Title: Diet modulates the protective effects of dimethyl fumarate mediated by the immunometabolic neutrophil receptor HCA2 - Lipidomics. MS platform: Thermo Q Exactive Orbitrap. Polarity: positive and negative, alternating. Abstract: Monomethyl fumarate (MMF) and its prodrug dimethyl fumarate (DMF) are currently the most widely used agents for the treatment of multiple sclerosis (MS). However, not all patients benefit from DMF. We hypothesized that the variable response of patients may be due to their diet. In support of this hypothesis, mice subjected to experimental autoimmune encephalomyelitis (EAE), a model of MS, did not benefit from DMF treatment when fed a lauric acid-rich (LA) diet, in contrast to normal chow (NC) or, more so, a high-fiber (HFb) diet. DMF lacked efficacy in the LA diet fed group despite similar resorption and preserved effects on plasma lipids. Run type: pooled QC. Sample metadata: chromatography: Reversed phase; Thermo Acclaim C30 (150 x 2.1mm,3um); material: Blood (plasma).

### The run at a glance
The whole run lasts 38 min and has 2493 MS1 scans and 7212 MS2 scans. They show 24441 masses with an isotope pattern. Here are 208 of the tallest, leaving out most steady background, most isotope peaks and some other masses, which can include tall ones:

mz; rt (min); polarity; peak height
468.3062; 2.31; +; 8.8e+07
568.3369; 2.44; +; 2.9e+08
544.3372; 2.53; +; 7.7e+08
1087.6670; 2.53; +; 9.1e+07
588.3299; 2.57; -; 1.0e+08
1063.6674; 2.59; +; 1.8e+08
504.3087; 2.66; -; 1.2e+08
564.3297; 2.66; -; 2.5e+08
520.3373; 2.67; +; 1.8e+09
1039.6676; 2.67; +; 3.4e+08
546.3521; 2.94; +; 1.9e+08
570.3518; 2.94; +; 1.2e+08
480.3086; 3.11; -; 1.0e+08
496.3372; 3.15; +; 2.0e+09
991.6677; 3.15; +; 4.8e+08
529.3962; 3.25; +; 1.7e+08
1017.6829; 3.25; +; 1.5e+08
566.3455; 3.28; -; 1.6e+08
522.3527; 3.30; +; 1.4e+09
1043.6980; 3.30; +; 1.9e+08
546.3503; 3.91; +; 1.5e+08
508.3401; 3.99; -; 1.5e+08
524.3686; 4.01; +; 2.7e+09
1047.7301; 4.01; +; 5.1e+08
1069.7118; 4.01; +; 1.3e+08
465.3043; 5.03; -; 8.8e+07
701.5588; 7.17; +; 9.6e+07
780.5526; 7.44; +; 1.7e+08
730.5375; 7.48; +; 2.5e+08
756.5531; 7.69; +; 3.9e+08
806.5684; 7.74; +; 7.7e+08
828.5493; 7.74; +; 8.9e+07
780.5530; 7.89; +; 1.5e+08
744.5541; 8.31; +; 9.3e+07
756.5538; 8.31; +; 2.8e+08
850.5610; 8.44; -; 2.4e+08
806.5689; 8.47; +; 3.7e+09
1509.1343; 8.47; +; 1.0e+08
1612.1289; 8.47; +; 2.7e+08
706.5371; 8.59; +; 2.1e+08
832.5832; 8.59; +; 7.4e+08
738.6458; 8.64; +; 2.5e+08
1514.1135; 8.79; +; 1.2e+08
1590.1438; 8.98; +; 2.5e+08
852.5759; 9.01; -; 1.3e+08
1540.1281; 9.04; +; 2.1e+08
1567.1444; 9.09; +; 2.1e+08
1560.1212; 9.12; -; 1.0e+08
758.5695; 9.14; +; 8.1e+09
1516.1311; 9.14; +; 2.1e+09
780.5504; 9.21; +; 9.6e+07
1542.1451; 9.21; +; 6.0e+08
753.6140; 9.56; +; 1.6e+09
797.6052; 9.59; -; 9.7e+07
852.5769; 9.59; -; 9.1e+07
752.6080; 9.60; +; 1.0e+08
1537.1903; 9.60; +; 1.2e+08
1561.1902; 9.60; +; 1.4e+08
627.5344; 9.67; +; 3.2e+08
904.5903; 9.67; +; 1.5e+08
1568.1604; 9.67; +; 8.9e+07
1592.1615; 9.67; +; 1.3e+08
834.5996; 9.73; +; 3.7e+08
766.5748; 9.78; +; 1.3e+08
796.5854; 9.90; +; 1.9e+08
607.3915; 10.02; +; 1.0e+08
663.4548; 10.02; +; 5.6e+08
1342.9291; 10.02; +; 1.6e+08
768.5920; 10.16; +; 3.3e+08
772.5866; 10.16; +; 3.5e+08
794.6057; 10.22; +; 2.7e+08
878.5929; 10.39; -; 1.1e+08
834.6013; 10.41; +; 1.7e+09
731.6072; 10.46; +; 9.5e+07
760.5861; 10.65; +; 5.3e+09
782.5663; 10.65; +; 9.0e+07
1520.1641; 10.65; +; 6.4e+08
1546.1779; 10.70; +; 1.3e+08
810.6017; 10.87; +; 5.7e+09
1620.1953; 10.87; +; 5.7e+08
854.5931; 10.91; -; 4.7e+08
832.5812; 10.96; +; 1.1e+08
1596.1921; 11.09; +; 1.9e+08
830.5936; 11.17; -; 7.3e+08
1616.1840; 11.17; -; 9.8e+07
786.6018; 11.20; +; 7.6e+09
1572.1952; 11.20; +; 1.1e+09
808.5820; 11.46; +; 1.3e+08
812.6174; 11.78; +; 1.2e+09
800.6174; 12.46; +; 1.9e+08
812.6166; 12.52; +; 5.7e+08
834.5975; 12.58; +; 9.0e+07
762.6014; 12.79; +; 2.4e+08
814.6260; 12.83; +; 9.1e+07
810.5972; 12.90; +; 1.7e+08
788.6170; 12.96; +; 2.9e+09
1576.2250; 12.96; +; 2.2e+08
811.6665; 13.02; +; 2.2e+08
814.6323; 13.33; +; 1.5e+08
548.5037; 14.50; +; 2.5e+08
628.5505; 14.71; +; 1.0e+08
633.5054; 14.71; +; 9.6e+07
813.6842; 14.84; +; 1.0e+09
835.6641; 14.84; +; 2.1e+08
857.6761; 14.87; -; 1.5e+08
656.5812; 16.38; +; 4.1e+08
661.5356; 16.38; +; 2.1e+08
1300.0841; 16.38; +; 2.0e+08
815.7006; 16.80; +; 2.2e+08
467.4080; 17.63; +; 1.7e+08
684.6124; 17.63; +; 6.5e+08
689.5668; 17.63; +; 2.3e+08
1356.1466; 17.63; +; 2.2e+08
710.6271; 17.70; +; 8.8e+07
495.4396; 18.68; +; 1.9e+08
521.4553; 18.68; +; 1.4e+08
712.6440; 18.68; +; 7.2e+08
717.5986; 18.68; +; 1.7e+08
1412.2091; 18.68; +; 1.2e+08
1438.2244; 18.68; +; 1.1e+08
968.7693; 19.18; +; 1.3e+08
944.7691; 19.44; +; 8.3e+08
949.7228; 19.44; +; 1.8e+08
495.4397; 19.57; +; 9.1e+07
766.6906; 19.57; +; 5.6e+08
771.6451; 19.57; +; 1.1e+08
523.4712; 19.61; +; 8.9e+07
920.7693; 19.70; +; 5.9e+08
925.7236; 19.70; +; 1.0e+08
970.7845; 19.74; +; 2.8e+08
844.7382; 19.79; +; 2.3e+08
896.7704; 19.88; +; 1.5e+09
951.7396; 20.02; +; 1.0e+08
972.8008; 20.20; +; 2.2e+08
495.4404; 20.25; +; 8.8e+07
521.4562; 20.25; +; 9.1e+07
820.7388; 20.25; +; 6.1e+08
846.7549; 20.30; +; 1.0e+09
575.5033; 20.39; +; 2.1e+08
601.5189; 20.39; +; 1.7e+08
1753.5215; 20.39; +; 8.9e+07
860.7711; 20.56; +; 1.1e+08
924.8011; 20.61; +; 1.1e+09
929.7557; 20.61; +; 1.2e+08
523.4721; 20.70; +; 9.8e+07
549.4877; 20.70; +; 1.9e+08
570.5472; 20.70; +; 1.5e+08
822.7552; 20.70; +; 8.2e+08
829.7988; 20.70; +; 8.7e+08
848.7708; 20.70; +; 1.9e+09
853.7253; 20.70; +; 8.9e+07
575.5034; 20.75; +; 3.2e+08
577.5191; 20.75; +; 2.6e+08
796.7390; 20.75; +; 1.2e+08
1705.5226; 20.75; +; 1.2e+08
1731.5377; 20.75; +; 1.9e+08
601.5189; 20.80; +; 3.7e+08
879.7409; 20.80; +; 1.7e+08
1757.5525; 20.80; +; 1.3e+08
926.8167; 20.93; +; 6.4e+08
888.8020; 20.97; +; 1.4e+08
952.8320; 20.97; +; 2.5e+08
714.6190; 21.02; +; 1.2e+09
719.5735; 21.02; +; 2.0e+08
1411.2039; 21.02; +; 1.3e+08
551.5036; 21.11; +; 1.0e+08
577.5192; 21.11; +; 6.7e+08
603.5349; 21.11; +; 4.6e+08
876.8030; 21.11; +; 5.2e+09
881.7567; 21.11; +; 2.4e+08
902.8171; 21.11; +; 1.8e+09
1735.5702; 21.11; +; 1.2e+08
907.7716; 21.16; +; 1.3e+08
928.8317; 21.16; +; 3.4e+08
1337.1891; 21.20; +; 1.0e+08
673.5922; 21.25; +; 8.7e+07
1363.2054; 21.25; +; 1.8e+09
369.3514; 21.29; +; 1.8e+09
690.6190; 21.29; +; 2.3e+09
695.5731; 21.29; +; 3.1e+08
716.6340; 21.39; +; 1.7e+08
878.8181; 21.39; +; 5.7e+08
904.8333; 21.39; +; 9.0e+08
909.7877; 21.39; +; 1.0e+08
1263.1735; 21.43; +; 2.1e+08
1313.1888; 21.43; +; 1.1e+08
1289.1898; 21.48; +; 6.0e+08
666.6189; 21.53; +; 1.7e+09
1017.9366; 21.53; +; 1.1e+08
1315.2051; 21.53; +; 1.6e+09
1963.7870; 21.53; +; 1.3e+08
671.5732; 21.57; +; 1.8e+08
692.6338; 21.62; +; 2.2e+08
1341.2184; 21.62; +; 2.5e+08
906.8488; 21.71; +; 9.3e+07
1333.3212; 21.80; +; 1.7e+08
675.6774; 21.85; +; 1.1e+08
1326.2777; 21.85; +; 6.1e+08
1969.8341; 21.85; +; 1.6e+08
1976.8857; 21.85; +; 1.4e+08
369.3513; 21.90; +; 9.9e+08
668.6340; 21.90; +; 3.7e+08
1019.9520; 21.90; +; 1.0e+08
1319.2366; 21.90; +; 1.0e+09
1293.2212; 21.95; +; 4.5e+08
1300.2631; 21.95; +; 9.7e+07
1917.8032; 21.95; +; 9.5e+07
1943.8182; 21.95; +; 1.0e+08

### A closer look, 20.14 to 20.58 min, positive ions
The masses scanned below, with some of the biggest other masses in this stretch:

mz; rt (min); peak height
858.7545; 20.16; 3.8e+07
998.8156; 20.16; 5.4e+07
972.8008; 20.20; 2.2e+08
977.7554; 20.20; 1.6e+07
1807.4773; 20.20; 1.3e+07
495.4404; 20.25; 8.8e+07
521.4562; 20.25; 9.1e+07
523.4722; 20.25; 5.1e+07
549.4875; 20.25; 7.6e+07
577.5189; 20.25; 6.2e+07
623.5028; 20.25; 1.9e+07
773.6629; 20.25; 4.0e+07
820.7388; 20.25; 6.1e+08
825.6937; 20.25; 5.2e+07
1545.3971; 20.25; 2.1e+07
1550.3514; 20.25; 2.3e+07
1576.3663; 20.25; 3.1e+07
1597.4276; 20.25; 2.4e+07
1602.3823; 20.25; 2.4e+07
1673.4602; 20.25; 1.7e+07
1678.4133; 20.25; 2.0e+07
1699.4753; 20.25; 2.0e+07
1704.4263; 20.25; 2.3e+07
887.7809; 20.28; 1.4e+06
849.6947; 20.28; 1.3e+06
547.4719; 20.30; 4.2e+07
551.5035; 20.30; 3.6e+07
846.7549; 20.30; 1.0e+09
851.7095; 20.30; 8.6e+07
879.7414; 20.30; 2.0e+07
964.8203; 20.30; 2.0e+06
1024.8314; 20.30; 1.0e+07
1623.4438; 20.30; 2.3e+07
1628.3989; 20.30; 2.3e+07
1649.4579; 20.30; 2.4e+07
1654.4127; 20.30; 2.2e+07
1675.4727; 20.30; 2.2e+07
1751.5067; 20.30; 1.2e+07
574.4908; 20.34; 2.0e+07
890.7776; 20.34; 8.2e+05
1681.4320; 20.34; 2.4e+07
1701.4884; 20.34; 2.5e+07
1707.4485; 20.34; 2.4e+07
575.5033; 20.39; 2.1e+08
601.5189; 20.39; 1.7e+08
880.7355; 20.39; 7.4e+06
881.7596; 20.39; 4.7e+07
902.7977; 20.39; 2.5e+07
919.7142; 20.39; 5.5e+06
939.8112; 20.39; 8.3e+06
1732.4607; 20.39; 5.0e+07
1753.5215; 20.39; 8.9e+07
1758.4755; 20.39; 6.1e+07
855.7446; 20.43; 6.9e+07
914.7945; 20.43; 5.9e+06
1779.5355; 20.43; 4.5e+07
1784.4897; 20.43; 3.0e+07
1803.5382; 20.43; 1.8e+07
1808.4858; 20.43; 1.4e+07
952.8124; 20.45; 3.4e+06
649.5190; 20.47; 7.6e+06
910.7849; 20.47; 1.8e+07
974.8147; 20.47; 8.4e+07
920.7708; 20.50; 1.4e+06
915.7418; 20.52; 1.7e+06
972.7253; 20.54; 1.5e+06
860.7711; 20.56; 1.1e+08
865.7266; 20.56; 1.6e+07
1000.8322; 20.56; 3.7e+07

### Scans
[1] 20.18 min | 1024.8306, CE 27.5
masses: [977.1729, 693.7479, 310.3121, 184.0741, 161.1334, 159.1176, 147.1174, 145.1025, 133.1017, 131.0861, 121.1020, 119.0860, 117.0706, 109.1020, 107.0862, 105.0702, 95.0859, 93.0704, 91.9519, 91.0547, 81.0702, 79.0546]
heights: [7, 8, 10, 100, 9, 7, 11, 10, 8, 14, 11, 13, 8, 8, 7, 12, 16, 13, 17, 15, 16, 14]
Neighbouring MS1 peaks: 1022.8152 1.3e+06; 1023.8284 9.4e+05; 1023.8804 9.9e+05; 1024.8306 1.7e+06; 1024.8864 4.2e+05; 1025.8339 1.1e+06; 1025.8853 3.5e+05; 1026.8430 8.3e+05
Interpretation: Fragments with one fitting formula: 161.1334 C12H17+, 159.1176 C12H15+, 147.1174 C11H15+, 145.1025 C11H13+, 133.1017 C10H13+, 131.0861 C10H11+, 121.1020 C9H13+, 119.0860 C9H11+, 117.0706 C9H9+, 109.1020 C8H13+, 107.0862 C8H11+, 105.0702 C8H9+, 95.0859 C7H11+, 93.0704 C7H9+, 91.0547 C7H7+, 81.0702 C6H9+, 79.0546 C6H7+. No formula scored well. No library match.

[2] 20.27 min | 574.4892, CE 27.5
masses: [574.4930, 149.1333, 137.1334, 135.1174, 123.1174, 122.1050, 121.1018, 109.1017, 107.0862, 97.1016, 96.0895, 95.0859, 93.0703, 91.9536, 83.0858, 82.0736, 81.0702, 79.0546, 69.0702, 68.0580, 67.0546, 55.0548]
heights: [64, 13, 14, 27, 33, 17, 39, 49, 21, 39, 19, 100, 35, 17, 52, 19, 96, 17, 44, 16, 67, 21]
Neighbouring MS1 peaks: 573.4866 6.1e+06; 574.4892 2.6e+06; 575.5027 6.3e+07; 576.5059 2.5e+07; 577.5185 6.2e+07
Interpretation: Fragments with one fitting formula: 149.1333 C11H17+, 137.1334 C10H17+, 135.1174 C10H15+, 123.1174 C9H15+, 121.1018 C9H13+, 109.1017 C8H13+, 107.0862 C8H11+, 97.1016 C7H13+, 95.0859 C7H11+, 93.0703 C7H9+, 83.0858 C6H11+, 81.0702 C6H9+, 79.0546 C6H7+, 69.0702 C5H9+, 67.0546 C5H7+, 55.0548 C4H7+. No formula scored well. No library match.

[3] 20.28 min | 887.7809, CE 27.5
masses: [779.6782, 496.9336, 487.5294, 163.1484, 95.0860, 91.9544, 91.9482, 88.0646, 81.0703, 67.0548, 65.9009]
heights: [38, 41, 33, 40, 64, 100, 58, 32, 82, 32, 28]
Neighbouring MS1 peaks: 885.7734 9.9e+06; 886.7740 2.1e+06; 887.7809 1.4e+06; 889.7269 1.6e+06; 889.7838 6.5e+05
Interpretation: Ion formula C55H103N2O6+; adduct and structure open. This ion alone may not settle the call.

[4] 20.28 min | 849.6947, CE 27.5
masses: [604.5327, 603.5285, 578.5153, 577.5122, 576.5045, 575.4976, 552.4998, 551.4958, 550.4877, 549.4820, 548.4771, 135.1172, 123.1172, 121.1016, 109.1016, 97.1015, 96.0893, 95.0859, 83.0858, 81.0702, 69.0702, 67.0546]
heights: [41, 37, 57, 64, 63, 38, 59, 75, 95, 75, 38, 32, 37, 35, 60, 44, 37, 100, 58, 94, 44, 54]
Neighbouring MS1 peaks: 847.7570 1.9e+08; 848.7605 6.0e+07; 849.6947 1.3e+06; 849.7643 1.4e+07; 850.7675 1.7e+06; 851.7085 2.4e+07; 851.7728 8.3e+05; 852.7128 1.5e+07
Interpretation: Tentative composition C53H94NaO6+. A better scan would help confirm this. The spectrum may be mixed.

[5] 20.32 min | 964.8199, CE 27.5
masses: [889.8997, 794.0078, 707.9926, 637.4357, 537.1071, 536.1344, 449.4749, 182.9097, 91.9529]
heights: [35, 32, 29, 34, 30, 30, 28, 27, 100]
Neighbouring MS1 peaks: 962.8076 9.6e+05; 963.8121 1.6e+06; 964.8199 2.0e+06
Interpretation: Tentative composition C62H108NO6+. What was isolated is the M+2 isotope of that ion.

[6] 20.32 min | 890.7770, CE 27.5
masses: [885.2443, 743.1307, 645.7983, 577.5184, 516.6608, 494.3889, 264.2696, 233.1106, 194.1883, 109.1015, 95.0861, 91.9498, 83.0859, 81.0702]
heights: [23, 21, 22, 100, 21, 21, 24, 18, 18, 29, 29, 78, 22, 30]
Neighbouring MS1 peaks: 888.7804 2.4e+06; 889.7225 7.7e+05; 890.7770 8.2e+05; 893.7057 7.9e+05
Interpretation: Fragments with one fitting formula: 109.1015 C8H13+, 95.0861 C7H11+, 83.0859 C6H11+, 81.0702 C6H9+. No formula scored well. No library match.

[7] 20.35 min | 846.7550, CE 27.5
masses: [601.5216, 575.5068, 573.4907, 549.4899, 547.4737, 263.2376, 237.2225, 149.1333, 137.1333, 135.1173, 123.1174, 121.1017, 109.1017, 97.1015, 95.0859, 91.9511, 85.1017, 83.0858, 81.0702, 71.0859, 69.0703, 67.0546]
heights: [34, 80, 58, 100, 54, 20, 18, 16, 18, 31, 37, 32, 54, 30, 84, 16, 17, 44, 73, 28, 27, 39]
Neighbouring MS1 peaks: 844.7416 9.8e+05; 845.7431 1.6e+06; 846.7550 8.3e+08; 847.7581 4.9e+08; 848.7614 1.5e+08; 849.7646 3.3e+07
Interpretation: Lipid: TG 50:3 (C53H96O6, [M+NH4]+).
Assigned peaks: 67.0546 C5H7+ | 69.0703 C5H9+ | 71.0859 C5H11+ | 81.0702 C6H9+ | 83.0858 C6H11+ | 85.1017 C6H13+ | 95.0859 C7H11+ | 97.1015 C7H13+ | 109.1017 C8H13+ | 121.1017 C9H13+ | 123.1174 C9H15+ | 135.1173 C10H15+ | 137.1333 C10H17+ | 149.1333 C11H17+ | 237.2225 C16H29O+ | 263.2376 C18H31O+ | 547.4737 C35H63O4+ | 549.4899 C35H65O4+ | 573.4907 C37H65O4+ | 575.5068 C37H67O4+ | 601.5216 C39H69O4+

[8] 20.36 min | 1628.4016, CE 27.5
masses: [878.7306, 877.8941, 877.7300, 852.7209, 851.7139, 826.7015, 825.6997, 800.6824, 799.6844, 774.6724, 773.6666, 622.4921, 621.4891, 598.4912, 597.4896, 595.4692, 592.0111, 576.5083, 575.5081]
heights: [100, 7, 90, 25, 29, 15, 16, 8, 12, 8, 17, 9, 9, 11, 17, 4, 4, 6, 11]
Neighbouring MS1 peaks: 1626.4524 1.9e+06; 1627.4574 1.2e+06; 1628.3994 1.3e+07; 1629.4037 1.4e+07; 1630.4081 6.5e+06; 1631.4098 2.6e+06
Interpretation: Tentative composition C102H188NaO12+. This ion alone may not settle the call. Some main peaks are unassigned, so the spectrum may be mixed.

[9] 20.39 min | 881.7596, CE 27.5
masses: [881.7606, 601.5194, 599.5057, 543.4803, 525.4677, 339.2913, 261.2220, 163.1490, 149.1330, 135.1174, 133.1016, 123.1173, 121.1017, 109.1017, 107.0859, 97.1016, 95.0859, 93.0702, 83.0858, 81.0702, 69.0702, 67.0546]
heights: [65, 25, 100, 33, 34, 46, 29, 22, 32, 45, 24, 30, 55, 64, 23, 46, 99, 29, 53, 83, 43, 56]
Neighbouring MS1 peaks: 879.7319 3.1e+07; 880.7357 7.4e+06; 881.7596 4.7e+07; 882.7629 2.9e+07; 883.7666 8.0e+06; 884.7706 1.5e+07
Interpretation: Tentative composition C57H101O6+.
Assigned peaks: 67.0546 C5H7+ | 69.0702 C5H9+ | 81.0702 C6H9+ | 83.0858 C6H11+ | 93.0702 C7H9+ | 95.0859 C7H11+ | 97.1016 C7H13+ | 107.0859 C8H11+ | 109.1017 C8H13+ | 121.1017 C9H13+ | 123.1173 C9H15+ | 133.1016 C10H13+ | 135.1174 C10H15+ | 149.1330 C11H17+ | 163.1490 C12H19+ | 261.2220 C18H29O+ | 339.2913 C21H39O3+ | 525.4677 C36H61O2+ | 543.4803 C36H63O3+ | 599.5057 C39H67O4+ | 601.5194 C39H69O4+ | 881.7606 C57H101O6+ (precursor)

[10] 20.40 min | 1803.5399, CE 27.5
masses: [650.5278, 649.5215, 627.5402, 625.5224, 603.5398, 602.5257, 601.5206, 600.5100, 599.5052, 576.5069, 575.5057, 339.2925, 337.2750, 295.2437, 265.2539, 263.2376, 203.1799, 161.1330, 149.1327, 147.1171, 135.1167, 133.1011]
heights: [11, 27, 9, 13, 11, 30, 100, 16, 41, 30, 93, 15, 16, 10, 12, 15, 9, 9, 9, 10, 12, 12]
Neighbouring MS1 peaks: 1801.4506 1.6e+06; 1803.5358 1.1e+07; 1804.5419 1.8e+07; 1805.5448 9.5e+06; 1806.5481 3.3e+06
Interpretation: Ion formula C116H204NO12+; adduct and structure open. This ion alone may not settle the call. Some main peaks are unassigned, so the spectrum may be mixed.

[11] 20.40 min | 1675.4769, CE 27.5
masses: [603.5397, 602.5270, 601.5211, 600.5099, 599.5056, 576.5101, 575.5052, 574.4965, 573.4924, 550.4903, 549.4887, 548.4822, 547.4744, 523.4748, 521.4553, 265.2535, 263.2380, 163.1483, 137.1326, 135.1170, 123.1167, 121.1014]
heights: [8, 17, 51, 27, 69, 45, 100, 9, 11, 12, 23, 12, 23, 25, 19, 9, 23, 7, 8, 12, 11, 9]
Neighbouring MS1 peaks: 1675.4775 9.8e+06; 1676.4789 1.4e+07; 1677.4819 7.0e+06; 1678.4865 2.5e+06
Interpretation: Elutes with scan 7, and together they fit one molecule, C53H96O6, as [M+NH4]+ there and [2M+NH4]+ here. That would make the ion C106H196NO12+.

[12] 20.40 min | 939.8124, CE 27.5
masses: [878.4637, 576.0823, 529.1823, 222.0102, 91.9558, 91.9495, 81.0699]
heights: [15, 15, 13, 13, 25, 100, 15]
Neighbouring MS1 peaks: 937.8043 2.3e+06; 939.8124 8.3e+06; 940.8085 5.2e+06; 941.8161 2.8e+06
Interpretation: Tentative composition C59H107N2O6+. This ion alone may not settle the call. Some main peaks are unassigned, so the spectrum may be mixed.

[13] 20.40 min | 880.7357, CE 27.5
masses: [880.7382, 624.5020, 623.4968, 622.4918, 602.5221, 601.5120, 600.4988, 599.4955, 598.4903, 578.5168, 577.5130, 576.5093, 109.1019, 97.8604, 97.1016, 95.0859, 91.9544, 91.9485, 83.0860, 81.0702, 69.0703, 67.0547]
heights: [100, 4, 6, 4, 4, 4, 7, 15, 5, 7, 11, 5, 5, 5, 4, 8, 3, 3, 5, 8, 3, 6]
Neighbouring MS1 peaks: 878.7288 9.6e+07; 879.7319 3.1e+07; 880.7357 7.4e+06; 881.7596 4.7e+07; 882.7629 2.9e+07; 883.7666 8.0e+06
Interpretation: Tentative composition C54H99NNaO6+. This ion alone may not settle the call.
Assigned peaks: 67.0547 C5H7+ | 69.0703 C5H9+ | 81.0702 C6H9+ | 83.0860 C6H11+ | 95.0859 C7H11+ | 97.1016 C7H13+ | 109.1019 C8H13+ | 599.4955 C38H65NO4+• | 601.5120 C38H67NO4+• | 622.4918 C39H67NaO4+• | 624.5020 C38H67NNaO4+ | 880.7382 C54H99NNaO6+ (precursor)

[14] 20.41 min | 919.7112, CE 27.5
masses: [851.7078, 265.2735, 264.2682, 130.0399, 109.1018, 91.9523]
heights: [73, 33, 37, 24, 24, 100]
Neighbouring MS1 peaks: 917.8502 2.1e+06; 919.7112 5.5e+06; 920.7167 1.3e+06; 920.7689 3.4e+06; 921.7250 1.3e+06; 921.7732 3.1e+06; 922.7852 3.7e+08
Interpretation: Elutes with scan 9, and the two masses fit one molecule, C57H100O6, as [M+H]+ there and [M+K]+ here. So this ion is probably C57H100KO6+.

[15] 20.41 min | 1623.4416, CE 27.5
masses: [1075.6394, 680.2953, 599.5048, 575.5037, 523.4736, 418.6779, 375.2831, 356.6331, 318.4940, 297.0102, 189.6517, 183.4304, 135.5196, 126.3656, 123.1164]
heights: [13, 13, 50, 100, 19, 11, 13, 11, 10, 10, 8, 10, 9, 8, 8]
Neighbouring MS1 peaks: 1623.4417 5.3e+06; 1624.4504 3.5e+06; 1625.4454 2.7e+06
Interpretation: Ion formula C102H192NO12+; adduct and structure open. This ion alone may not settle the call. Some main peaks are unassigned, so the spectrum may be mixed.

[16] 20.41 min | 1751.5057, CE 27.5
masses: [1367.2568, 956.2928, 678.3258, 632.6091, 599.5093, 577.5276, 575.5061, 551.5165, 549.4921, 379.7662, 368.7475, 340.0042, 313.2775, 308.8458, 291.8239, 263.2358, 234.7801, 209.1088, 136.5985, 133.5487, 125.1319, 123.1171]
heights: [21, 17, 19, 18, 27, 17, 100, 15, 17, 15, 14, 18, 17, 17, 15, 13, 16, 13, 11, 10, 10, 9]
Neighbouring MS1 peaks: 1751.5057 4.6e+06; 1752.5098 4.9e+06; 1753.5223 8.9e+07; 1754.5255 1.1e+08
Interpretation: Ion formula C112H200NO12+; adduct and structure open. This ion alone may not settle the call. Some main peaks are unassigned, so the spectrum may be mixed.

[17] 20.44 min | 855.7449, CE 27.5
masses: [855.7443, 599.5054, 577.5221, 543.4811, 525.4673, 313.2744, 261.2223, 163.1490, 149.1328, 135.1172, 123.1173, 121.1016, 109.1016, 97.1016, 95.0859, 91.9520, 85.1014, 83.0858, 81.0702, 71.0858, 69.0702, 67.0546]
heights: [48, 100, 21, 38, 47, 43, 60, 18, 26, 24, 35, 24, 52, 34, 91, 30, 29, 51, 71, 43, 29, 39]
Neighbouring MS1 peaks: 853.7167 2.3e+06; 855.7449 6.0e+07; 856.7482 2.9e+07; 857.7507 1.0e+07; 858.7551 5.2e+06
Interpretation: Ion C55H99O6+, likely [M+H]+ of C55H98O6; structure open. Likely class: Glycerolipids. A better scan would help confirm this.
Assigned peaks: 67.0546 C5H7+ | 69.0702 C5H9+ | 71.0858 C5H11+ | 81.0702 C6H9+ | 83.0858 C6H11+ | 85.1014 C6H13+ | 95.0859 C7H11+ | 97.1016 C7H13+ | 109.1016 C8H13+ | 121.1016 C9H13+ | 123.1173 C9H15+ | 135.1172 C10H15+ | 149.1328 C11H17+ | 163.1490 C12H19+ | 261.2223 C18H29O+ | 313.2744 C19H37O3+ | 525.4673 C36H61O2+ | 543.4811 C36H63O3+ | 577.5221 C37H69O4+ | 599.5054 C39H67O4+ | 855.7443 C55H99O6+ (precursor)

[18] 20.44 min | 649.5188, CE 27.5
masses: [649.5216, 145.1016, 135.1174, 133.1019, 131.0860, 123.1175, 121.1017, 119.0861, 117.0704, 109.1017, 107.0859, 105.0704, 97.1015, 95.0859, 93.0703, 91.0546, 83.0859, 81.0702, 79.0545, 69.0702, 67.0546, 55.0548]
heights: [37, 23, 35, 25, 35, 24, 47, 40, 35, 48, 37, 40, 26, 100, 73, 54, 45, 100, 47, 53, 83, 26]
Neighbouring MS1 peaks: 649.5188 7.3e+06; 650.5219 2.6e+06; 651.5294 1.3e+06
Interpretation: Ion C43H69O4+, likely [M+H-H2O]+ of C43H70O5; structure open. Likely class: Glycerolipids.
Assigned peaks: 55.0548 C4H7+ | 67.0546 C5H7+ | 69.0702 C5H9+ | 79.0545 C6H7+ | 81.0702 C6H9+ | 83.0859 C6H11+ | 91.0546 C7H7+ | 93.0703 C7H9+ | 95.0859 C7H11+ | 97.1015 C7H13+ | 105.0704 C8H9+ | 107.0859 C8H11+ | 109.1017 C8H13+ | 117.0704 C9H9+ | 119.0861 C9H11+ | 121.1017 C9H13+ | 123.1175 C9H15+ | 131.0860 C10H11+ | 133.1019 C10H13+ | 135.1174 C10H15+ | 145.1016 C11H13+ | 649.5216 C43H69O4+ (precursor)

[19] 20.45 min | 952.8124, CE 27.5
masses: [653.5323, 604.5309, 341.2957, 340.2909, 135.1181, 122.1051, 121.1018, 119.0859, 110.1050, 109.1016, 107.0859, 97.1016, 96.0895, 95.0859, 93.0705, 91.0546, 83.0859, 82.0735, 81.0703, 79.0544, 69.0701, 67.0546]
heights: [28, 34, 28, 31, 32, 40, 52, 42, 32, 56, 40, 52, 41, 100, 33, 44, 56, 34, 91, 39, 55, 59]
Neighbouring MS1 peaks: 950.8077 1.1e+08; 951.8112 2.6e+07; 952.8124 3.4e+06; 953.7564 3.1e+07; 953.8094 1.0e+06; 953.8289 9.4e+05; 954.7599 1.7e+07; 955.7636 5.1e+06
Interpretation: Fragments with one fitting formula: 135.1181 C10H15+, 121.1018 C9H13+, 119.0859 C9H11+, 109.1016 C8H13+, 107.0859 C8H11+, 97.1016 C7H13+, 95.0859 C7H11+, 93.0705 C7H9+, 91.0546 C7H7+, 83.0859 C6H11+, 81.0703 C6H9+, 79.0544 C6H7+, 69.0701 C5H9+, 67.0546 C5H7+. No formula scored well. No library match.

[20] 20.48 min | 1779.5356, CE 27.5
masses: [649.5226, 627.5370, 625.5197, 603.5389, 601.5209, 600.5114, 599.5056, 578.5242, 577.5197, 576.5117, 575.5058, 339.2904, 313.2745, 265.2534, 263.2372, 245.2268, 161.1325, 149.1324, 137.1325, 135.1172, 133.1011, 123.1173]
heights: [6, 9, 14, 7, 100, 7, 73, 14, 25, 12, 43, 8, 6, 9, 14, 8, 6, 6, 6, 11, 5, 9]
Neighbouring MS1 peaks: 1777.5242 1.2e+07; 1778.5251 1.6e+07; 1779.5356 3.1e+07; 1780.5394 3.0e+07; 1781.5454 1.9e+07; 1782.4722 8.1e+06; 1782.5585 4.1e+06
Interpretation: Elutes with scan 9, and the two masses fit one molecule, C57H100O6, as [M+H]+ there and [2M+NH4]+ here. The ion is then C114H204NO12+.

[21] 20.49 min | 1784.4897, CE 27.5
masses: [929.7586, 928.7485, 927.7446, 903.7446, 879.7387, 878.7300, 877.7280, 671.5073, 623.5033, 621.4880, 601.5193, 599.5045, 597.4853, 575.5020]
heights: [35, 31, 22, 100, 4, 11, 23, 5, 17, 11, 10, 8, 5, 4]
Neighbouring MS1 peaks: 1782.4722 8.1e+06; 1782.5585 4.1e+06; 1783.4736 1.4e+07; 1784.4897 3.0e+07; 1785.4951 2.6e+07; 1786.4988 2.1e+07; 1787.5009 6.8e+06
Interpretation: Appears at about the same time as scan 9, and the two masses fit one molecule, C57H100O6, as [M+H]+ there and [2M+Na]+ here. So this ion is probably C114H200NaO12+.

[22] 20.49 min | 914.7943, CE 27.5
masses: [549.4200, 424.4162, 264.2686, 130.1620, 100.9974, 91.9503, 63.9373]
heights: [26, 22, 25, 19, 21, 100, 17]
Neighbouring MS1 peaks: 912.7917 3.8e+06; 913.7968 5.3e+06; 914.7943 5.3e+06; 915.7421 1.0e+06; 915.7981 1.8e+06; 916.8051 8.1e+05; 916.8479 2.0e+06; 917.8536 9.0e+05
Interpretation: Tentative composition C58H106NO6+. What was isolated is the M+2 isotope of that ion.

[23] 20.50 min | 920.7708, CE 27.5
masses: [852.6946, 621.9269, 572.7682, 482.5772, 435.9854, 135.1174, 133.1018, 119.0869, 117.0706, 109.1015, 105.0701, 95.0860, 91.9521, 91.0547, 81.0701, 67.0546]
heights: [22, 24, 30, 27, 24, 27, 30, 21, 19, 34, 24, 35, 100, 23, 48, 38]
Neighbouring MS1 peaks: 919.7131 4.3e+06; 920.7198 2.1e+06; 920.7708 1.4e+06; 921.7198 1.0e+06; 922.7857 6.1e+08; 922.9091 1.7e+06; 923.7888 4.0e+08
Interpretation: Tentative composition C59H102NO6+. Likely class: Glycerolipids. The spectrum may be mixed.
Assigned peaks: 67.0546 C5H7+ | 81.0701 C6H9+ | 91.0547 C7H7+ | 95.0860 C7H11+ | 105.0701 C8H9+ | 109.1015 C8H13+ | 117.0706 C9H9+ | 119.0869 C9H11+ | 133.1018 C10H13+ | 135.1174 C10H15+

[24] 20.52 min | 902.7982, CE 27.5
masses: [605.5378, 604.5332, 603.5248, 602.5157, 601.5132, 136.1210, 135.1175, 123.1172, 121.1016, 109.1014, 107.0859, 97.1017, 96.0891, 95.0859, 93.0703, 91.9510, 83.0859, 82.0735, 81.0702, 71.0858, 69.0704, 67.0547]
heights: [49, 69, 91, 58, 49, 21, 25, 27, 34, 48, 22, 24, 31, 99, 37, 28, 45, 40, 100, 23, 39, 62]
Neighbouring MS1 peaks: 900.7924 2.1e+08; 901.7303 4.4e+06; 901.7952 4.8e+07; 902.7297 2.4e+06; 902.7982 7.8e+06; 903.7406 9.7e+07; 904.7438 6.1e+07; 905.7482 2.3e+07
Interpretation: Fragments with one fitting formula: 135.1175 C10H15+, 123.1172 C9H15+, 121.1016 C9H13+, 109.1014 C8H13+, 107.0859 C8H11+, 97.1017 C7H13+, 95.0859 C7H11+, 93.0703 C7H9+, 83.0859 C6H11+, 81.0702 C6H9+, 71.0858 C5H11+, 69.0704 C5H9+, 67.0547 C5H7+. No formula scored well. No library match.

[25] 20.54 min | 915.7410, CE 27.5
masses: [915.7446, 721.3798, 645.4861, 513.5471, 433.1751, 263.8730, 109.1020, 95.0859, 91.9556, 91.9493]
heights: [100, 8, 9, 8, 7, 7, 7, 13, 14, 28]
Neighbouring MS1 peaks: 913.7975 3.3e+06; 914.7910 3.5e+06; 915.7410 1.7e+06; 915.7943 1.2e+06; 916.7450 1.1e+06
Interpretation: Ion formula C58H100NaO6+; adduct and structure open. This ion alone may not settle the call.

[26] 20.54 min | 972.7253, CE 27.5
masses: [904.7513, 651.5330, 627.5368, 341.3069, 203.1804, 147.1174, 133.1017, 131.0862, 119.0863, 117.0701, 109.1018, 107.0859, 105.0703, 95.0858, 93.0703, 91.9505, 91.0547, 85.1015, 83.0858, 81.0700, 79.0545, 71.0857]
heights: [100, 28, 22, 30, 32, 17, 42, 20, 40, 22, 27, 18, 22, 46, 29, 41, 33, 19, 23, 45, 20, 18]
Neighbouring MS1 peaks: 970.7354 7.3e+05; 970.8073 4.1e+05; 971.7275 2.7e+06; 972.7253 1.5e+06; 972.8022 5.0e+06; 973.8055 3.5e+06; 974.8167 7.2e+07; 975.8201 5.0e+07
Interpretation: Fragments with one fitting formula: 147.1174 C11H15+, 133.1017 C10H13+, 131.0862 C10H11+, 119.0863 C9H11+, 117.0701 C9H9+, 109.1018 C8H13+, 107.0859 C8H11+, 105.0703 C8H9+, 95.0858 C7H11+, 93.0703 C7H9+, 91.0547 C7H7+, 85.1015 C6H13+, 83.0858 C6H11+, 81.0700 C6H9+, 79.0545 C6H7+, 71.0857 C5H11+. No formula scored well. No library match. The spectrum may be mixed.

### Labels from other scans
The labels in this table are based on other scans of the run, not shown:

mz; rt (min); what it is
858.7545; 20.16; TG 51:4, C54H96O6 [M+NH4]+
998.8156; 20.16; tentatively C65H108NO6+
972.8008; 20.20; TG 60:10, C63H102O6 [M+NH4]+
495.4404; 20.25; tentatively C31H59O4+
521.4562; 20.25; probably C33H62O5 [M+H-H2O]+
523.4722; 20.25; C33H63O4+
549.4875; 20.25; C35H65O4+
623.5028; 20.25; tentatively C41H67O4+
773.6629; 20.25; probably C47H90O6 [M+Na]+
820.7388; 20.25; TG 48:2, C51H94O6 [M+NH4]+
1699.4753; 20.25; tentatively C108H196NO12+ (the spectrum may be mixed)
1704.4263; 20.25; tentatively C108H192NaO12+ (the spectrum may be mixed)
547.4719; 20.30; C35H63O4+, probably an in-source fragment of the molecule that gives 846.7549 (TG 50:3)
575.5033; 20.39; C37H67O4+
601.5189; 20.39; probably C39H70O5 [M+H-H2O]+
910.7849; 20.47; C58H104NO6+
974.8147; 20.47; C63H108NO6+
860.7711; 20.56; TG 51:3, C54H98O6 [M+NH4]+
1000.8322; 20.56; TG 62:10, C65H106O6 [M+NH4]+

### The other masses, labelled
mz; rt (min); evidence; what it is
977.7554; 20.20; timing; probably [M+Na]+ of the molecule that gives 972.8008 (TG 60:10)
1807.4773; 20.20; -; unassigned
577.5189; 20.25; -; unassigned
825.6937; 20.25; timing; probably [M+Na]+ of the molecule that gives 820.7388 (TG 48:2)
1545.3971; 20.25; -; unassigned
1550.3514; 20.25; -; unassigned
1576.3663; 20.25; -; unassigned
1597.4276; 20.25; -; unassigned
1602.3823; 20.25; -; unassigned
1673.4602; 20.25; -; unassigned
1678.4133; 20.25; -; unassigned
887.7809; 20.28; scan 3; probably C55H103N2O6+
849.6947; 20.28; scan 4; tentatively C53H94NaO6+ (the spectrum may be mixed)
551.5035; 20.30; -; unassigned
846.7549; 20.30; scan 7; TG 50:3, C53H96O6 [M+NH4]+
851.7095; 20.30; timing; probably [M+Na]+ of the molecule that gives 846.7549 (TG 50:3)
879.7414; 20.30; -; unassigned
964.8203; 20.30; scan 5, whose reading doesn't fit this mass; unassigned
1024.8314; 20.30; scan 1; unassigned
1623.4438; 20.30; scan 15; probably C102H192NO12+ (the spectrum may be mixed)
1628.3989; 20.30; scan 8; tentatively C102H188NaO12+ (the spectrum may be mixed)
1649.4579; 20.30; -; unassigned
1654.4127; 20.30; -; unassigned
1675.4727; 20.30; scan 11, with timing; probably [2M+NH4]+ of the molecule that gives 846.7549 (TG 50:3)
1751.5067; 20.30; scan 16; probably C112H200NO12+ (the spectrum may be mixed)
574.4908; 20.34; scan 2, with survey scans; probably an isotope peak of 573.4875
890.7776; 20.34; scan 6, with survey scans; probably an isotope peak of 888.7809
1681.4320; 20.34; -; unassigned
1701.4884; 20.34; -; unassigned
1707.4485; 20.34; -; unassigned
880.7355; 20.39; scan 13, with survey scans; probably an isotope peak of 877.7256, and not the ion that its scan alone suggests
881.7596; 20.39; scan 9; tentatively C57H101O6+, which with 919.7142, 1784.4897 and 1779.5355 fits [M+H]+ of C57H100O6
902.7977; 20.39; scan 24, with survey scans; probably an isotope peak of 898.7860
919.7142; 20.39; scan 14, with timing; probably [M+K]+ of the molecule that gives 881.7596 (tentatively C57H100O6)
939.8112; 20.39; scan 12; tentatively C59H107N2O6+ (the spectrum may be mixed)
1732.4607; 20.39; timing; probably [2M+Na]+ of the molecule that gives 855.7446 (C55H98O6)
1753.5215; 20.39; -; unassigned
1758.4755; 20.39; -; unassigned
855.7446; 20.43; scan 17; probably C55H98O6 [M+H]+
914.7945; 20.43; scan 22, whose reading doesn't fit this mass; unassigned
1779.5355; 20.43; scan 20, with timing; probably [2M+NH4]+ of the molecule that gives 881.7596 (tentatively C57H100O6)
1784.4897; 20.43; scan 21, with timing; probably [2M+Na]+ of the molecule that gives 881.7596 (tentatively C57H100O6)
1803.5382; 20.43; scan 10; probably C116H204NO12+ (the spectrum may be mixed)
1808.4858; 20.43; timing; probably [2M+Na]+ of the molecule that gives 910.7849 (C58H100O6)
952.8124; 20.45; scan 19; unassigned
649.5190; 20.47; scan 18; probably C43H70O5 [M+H-H2O]+
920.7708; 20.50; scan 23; tentatively C59H102NO6+ (the spectrum may be mixed)
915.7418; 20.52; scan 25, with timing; probably [M+Na]+ of the molecule that gives 910.7849 (C58H100O6)
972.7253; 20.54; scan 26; unassigned
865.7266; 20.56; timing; probably [M+Na]+ of the molecule that gives 860.7711 (TG 51:3)

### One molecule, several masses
- At 20.20 min, 2 masses probably come from one molecule, TG 60:10 (C63H102O6): 972.8008 [M+NH4]+ and 977.7554 [M+Na]+.
- At 20.25 min, 2 masses probably come from one molecule, TG 48:2 (C51H94O6): 820.7388 [M+NH4]+ and 825.6937 [M+Na]+.
- At 20.30 min, 4 masses probably come from one molecule, TG 50:3 (C53H96O6): 846.7549 [M+NH4]+, 851.7095 [M+Na]+, 1675.4727 [2M+NH4]+ and 547.4719 fragment.
- At 20.39 min, 4 masses probably come from one molecule, C57H100O6: 881.7596 [M+H]+, 919.7142 [M+K]+, 1784.4897 [2M+Na]+ and 1779.5355 [2M+NH4]+.
- At 20.43 min, 2 masses probably come from one molecule, C55H98O6: 855.7446 [M+H]+ and 1732.4607 [2M+Na]+.
- At 20.47 min, 3 masses probably come from one molecule, C58H100O6: 910.7849 [M+NH4]+, 915.7418 [M+Na]+ and 1808.4858 [2M+Na]+.
- At 20.56 min, 2 masses probably come from one molecule, TG 51:3 (C54H98O6): 860.7711 [M+NH4]+ and 865.7266 [M+Na]+.